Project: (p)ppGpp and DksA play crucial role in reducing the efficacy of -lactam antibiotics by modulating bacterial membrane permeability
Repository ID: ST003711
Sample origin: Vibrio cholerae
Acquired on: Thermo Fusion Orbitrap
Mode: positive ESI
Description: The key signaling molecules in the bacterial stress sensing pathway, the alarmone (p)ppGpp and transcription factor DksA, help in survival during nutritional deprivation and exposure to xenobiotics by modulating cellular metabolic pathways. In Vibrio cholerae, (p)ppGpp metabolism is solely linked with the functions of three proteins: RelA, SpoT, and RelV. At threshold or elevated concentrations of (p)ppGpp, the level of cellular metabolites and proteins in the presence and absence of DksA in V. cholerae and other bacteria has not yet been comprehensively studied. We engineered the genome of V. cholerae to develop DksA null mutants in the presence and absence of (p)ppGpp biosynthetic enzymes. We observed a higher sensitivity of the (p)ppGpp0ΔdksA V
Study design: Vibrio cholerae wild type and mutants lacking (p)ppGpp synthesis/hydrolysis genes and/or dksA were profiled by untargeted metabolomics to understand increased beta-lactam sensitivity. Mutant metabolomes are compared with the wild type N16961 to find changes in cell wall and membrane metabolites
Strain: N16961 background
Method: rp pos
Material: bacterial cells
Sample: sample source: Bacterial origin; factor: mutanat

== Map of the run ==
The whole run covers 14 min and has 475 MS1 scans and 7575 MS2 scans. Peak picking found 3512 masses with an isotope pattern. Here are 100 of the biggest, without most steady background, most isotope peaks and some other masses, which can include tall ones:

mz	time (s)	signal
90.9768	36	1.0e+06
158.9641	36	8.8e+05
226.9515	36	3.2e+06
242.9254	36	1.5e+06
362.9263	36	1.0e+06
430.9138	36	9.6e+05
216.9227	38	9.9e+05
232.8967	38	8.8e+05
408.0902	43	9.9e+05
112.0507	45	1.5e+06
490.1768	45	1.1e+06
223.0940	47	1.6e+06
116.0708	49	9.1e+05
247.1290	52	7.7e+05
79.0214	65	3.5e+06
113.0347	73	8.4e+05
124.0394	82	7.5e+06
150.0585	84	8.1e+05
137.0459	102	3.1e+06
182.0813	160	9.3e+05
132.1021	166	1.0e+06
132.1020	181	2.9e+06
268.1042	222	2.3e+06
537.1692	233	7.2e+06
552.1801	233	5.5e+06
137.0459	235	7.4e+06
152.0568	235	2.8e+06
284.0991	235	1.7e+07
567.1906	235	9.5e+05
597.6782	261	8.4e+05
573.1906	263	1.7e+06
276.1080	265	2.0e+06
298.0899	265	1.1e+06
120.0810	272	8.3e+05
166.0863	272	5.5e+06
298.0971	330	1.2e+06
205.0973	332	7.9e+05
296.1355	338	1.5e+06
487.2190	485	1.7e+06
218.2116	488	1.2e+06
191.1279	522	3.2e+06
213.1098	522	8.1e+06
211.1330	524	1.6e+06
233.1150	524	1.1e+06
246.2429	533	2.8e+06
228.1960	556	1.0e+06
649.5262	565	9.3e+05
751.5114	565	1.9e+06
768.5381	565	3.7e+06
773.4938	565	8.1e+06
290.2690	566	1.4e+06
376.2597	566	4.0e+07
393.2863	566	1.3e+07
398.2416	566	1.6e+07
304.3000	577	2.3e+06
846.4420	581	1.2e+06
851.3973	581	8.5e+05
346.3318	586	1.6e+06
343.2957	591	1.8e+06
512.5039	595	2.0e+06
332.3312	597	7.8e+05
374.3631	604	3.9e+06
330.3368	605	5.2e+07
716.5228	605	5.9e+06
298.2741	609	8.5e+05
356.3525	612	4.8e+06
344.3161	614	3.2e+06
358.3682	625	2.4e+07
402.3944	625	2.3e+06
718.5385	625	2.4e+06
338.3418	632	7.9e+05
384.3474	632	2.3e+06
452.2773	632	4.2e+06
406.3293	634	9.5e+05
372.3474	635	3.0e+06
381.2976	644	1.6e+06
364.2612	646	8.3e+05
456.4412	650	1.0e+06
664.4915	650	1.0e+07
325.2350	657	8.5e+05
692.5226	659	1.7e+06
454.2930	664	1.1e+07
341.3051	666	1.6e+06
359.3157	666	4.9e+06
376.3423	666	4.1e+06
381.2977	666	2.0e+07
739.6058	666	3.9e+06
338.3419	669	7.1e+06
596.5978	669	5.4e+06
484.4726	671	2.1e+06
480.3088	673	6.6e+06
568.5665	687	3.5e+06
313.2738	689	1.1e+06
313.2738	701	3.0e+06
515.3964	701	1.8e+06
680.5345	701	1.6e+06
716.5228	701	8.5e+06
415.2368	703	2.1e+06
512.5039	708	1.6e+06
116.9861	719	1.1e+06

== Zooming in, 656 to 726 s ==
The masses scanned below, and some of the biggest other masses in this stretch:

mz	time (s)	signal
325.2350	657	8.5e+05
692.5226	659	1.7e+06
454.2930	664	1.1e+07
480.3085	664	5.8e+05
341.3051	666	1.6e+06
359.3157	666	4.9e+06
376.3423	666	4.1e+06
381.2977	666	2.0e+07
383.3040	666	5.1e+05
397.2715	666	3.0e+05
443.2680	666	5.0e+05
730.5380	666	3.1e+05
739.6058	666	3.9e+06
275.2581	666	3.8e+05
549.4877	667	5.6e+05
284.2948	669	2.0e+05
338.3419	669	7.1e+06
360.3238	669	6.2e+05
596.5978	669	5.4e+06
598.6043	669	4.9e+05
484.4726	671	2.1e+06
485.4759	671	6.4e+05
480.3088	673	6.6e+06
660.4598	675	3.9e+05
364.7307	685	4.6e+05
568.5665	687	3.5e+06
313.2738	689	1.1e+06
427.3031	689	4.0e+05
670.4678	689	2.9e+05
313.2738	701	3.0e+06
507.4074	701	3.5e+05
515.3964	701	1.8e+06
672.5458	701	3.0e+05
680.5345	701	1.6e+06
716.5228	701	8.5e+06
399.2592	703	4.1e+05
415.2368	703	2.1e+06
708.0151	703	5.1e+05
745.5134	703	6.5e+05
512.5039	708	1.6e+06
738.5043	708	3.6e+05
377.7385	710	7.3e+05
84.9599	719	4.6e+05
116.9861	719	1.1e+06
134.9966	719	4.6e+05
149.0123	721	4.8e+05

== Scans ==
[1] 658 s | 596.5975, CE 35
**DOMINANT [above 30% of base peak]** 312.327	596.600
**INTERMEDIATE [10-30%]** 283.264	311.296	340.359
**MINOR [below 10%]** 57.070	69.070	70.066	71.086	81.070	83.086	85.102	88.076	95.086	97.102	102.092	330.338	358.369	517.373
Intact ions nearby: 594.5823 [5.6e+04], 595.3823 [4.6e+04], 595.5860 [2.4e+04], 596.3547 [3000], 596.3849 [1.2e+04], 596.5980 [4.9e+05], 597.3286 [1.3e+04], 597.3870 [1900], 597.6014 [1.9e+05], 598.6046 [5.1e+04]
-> Fragment formulas: 340.359 C22H46NO+, 330.338 C20H44NO2+, 312.327 C20H42NO+, 311.296 C20H39O2+, 283.264 C18H35O2+, 71.086 C5H11+. The ion is C38H78NO3+. Estimated probability 1.00. Class: Fatty Acyls.

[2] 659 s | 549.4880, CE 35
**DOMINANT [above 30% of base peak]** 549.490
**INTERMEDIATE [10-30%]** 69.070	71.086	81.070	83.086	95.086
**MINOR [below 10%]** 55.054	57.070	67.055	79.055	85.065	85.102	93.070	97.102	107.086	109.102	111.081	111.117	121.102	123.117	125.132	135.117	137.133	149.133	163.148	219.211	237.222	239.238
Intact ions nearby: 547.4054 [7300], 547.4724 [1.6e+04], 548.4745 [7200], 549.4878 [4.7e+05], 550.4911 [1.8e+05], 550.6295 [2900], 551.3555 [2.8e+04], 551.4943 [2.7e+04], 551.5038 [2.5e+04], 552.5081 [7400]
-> Assigned product ions: 95.086 C7H11+, 81.070 C6H9+. The ion is C35H65O4+. Estimated probability 1.00. Class: Glycerolipids.

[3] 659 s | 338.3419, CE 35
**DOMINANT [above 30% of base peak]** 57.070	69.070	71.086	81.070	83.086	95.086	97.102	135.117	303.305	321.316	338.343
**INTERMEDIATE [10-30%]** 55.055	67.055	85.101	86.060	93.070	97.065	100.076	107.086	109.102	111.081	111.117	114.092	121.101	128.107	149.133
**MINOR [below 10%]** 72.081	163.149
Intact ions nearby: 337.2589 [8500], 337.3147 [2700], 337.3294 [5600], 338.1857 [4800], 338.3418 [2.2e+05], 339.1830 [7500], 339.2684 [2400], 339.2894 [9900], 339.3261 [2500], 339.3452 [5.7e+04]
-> Assigned ions: 321.316 C22H41O+, 97.102 C7H13+, 83.086 C6H11+, 69.070 C5H9+. The ion is C22H44NO+. Estimated probability 1.00. Class: Fatty Acyls.

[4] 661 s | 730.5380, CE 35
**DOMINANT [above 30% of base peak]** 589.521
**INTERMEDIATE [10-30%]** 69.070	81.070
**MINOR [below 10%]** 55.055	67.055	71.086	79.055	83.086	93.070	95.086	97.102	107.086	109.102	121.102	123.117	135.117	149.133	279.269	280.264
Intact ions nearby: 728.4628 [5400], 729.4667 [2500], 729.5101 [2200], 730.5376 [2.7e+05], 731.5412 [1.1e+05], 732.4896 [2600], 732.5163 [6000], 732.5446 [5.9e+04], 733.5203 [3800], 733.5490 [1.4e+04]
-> Fragment formulas: 589.521 C38H69O4+, 81.070 C6H9+. PE 35:2, C40H76NO8P, [M+H]+; phosphatidylethanolamine by its class-specific fragments.

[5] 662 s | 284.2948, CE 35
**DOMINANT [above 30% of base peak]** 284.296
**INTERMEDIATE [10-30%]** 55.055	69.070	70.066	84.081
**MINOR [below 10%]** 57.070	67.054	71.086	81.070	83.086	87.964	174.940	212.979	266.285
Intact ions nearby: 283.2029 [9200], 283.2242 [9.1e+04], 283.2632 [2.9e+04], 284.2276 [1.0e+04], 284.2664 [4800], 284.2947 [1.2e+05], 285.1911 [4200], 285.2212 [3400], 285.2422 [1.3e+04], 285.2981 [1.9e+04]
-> Fragment formulas: 84.081 C5H10N+, 69.070 C5H9+. C18H38NO+; most likely C18H37NO as [M+H]+. No structure assigned. Estimated probability 0.88.
Candidates for C18H37NO [M+H]+, with the chance of each:
- 18% N-octadecylidenehydroxylamine, CCCCCCCCCCCCCCCCCC=NO
- 82% not listed

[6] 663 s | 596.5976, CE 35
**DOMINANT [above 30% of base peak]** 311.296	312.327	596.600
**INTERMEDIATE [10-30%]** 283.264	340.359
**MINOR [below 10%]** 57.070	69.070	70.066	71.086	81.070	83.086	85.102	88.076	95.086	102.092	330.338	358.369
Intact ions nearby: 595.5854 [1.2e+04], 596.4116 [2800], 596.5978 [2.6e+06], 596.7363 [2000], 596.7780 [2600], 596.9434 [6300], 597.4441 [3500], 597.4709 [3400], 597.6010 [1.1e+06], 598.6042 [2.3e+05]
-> Assigned ions: 340.359 C22H46NO+, 312.327 C20H42NO+, 311.296 C20H39O2+, 283.264 C18H35O2+. The ion is C38H78NO3+. Estimated probability 1.00. Class: Fatty Acyls.

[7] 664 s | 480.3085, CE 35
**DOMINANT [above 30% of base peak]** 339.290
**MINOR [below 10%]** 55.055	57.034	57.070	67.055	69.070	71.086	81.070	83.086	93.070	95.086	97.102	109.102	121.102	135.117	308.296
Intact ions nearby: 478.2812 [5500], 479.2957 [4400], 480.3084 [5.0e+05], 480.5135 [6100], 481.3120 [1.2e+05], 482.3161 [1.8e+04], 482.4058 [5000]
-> Fragments: 339.290 C21H39O3+, 97.102 C7H13+, 95.086 C7H11+, 83.086 C6H11+, 81.070 C6H9+, 69.070 C5H9+. Fragments are those of a lysophosphatidylethanolamine. Mass fits LPE 18:1, C23H46NO7P, as [M+H]+. Double-bond position and branching are not determined.

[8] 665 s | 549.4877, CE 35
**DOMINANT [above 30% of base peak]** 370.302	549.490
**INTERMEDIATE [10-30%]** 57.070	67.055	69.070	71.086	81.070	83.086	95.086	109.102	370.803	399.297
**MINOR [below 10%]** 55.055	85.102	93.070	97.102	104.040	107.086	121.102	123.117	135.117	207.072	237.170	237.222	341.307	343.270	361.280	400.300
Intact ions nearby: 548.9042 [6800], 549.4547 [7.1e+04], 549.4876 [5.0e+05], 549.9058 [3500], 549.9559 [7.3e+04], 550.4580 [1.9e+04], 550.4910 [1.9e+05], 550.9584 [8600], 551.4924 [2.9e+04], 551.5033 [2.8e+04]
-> Assigned product ions: 95.086 C7H11+, 83.086 C6H11+, 81.070 C6H9+, 71.086 C5H11+, 69.070 C5H9+, 67.055 C5H7+. Best ion formula, uncertain: C35H65O4+. Estimated probability 0.77.

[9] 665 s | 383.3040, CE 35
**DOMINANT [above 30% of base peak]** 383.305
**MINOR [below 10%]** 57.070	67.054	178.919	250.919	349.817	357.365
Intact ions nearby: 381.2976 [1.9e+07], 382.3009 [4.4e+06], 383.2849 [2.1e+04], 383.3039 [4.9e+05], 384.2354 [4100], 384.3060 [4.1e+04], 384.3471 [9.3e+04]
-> Best ion formula, uncertain: C21H42NaO4+. The selected precursor is its M+2 isotope peak.

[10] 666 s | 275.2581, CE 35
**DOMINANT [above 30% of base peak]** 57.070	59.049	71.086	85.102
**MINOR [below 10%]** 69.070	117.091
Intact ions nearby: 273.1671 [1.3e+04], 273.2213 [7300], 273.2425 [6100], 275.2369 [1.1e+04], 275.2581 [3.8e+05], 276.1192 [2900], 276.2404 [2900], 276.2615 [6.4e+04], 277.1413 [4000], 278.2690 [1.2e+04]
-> Fragments: 85.102 C6H13+, 71.086 C5H11+, 59.049 C3H7O+, 57.070 C4H9+. C16H35O3+; most likely C16H34O3 as [M+H]+. No structure assigned. Estimated probability 0.99.
Candidates for C16H34O3 [M+H]+, with the chance of each:
- 11% 1-(1-decoxypropan-2-yloxy)propan-2-ol, CCCCCCCCCCOCC(C)OCC(C)O
- 8% CC(C)CCCC(C)CCOCC(C)OCC(C)O (in silico)
- 81% not listed

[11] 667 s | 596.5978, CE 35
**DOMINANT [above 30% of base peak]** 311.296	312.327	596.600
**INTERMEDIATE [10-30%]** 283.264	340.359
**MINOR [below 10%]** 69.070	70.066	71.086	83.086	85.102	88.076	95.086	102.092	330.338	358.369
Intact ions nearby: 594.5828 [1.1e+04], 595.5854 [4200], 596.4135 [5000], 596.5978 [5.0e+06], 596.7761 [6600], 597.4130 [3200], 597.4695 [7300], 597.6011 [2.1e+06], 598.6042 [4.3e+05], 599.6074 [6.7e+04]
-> Fragment formulas: 340.359 C22H46NO+, 312.327 C20H42NO+, 311.296 C20H39O2+, 283.264 C18H35O2+. The ion is C38H78NO3+. Estimated probability 1.00. Class: Fatty Acyls.

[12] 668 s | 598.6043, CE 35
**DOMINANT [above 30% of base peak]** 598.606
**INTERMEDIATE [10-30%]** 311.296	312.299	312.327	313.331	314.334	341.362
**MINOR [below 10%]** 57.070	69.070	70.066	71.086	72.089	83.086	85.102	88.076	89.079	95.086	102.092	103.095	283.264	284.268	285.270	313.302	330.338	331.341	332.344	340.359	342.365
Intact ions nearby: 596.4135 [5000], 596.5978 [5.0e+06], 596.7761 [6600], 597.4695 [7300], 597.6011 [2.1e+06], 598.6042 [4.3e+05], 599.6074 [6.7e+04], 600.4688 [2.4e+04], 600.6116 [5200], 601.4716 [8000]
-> Best ion formula, uncertain: C38H78NO3+. The selected precursor is its M+2 isotope peak.

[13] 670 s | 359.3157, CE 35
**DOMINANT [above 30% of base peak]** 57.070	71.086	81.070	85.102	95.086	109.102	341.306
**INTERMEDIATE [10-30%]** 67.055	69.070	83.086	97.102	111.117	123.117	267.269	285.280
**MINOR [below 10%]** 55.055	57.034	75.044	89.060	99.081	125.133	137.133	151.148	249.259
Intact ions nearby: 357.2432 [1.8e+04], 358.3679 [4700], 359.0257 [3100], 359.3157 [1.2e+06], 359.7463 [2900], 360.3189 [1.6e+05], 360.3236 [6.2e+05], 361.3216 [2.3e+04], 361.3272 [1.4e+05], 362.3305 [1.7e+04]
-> Assigned ions: 341.306 C21H41O3+, 71.086 C5H11+. C21H42O4, seen as [M+H]+: MG 18:0. Belongs to monoacylglycerol.

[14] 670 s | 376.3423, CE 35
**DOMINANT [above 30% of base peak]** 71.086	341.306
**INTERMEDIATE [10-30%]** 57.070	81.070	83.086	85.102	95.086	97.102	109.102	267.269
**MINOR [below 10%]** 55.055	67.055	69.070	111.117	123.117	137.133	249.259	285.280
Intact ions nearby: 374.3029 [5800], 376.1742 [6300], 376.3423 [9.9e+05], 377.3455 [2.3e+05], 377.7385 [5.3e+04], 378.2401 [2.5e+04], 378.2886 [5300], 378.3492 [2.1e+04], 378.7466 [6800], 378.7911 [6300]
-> Appears at about the same time as scan 13, and the two masses fit one molecule, C21H42O4, as [M+H]+ there and [M+NH4]+ here. Assigned ions: 341.306 C21H41O3+, 267.269 C18H35O+, 95.086 C7H11+, 71.086 C5H11+. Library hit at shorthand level: MG 18:0 | C21H42O4 | [M+NH4]+. Class: monoacylglycerol.

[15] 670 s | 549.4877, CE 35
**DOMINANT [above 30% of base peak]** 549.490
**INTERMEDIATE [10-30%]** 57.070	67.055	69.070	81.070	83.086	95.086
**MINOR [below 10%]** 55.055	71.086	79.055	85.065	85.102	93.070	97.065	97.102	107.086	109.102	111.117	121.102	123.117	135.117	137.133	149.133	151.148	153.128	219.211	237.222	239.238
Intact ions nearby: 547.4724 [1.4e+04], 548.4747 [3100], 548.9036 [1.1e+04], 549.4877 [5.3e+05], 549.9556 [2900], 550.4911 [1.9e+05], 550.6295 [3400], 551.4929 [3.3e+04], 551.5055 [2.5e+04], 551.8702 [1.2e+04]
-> Peaks explained: 95.086 C7H11+, 83.086 C6H11+, 81.070 C6H9+, 69.070 C5H9+. The ion is C35H65O4+. Estimated probability 1.00. Class: Glycerolipids.

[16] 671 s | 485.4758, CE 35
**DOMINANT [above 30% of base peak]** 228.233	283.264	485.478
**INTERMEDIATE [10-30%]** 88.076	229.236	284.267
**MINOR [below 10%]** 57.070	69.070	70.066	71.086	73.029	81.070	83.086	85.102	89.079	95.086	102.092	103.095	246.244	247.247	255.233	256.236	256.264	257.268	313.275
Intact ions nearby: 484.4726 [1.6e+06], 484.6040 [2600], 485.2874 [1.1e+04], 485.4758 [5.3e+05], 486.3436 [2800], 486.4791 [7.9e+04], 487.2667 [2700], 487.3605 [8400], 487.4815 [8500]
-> The ion is C30H62NO3+. The selected precursor is its M+1 isotope peak. Estimated probability 0.95.

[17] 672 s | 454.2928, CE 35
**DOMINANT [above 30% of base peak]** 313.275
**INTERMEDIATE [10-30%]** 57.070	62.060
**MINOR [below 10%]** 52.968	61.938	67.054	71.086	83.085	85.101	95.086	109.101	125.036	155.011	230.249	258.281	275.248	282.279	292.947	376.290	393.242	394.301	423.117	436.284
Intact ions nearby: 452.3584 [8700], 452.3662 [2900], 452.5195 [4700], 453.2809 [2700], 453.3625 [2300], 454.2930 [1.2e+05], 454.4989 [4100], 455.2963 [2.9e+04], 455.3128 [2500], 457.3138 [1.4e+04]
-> Assigned product ions: 313.275 C19H37O3+, 62.060 C2H8NO+. Level 3: LPE 16:0 | C21H44NO7P | [M+H]+.

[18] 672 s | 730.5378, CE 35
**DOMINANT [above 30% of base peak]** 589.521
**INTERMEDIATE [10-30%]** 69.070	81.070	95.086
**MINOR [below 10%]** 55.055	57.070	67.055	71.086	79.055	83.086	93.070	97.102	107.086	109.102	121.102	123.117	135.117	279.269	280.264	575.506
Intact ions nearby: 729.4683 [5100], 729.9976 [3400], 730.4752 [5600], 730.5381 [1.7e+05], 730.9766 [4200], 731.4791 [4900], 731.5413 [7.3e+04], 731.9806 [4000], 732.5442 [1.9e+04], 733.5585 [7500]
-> Assigned ions: 589.521 C38H69O4+, 95.086 C7H11+, 83.086 C6H11+, 81.070 C6H9+, 69.070 C5H9+, 67.055 C5H7+. [M+H]+ of PE 35:2, C40H76NO8P (rule-based lipid annotation).

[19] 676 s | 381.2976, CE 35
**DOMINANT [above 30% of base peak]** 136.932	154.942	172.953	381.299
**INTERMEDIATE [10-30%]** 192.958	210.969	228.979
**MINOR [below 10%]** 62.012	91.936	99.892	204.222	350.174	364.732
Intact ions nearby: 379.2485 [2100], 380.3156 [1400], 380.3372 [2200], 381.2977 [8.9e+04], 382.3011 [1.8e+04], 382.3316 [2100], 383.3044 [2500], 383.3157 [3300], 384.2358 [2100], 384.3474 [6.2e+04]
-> Comes out with scan 13, and together they fit one molecule, C21H42O4, as [M+H]+ there and [M+Na]+ here. So this ion is probably C21H42NaO4+.

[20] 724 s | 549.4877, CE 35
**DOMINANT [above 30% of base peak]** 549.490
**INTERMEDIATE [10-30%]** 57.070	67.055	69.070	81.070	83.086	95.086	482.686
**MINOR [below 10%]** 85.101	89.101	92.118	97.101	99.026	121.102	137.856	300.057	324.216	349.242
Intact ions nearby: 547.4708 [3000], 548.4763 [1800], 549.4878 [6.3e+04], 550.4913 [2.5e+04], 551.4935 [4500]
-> Best ion formula, uncertain: C35H65O4+. Estimated probability 0.61.

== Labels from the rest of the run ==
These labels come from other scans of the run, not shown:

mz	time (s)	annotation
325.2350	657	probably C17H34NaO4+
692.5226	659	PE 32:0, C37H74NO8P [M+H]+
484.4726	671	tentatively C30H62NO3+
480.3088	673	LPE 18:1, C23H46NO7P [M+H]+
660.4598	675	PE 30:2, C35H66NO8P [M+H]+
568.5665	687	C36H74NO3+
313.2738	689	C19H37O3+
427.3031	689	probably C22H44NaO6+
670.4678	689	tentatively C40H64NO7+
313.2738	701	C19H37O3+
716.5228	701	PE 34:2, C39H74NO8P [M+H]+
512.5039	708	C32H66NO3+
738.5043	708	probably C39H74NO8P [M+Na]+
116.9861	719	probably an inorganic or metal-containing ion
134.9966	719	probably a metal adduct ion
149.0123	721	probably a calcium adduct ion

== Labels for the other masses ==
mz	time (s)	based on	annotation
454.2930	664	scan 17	LPE 16:0, C21H44NO7P [M+H]+
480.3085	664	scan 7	LPE 18:1, C23H46NO7P [M+H]+
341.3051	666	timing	probably [M+H-H2O]+ of the molecule that gives 359.3157 (putatively MG 18:0)
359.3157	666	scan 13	putatively MG 18:0, C21H42O4 [M+H]+
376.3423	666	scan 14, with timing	probably [M+NH4]+ of the molecule that gives 359.3157 (putatively MG 18:0)
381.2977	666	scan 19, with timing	probably [M+Na]+ of the molecule that gives 359.3157 (putatively MG 18:0)
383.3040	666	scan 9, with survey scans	probably an isotope peak of 381.2977
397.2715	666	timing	probably [M+K]+ of the molecule that gives 359.3157 (putatively MG 18:0)
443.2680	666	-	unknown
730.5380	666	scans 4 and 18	PE 35:2, C40H76NO8P [M+H]+
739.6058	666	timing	probably [2M+Na]+ of the molecule that gives 359.3157 (putatively MG 18:0)
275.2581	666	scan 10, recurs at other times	probably C16H34O3 [M+H]+ (perhaps background, or a peak's tail)
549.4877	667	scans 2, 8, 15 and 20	C35H65O4+
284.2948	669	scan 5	probably C18H37NO [M+H]+
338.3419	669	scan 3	C22H44NO+
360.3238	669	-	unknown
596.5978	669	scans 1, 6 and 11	C38H78NO3+
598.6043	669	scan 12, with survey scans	probably an isotope peak of 596.5978
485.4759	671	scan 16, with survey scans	probably an isotope peak of 484.4726
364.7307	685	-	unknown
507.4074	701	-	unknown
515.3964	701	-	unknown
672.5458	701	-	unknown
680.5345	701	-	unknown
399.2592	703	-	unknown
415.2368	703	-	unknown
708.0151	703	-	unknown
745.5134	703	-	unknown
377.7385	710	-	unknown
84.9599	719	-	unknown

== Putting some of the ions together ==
- At 666 s, 6 masses probably come from one molecule, putatively MG 18:0 (C21H42O4): 359.3157 [M+H]+, 381.2977 [M+Na]+, 376.3423 [M+NH4]+, 397.2715 [M+K]+, 341.3051 [M+H-H2O]+ and 739.6058 [2M+Na]+.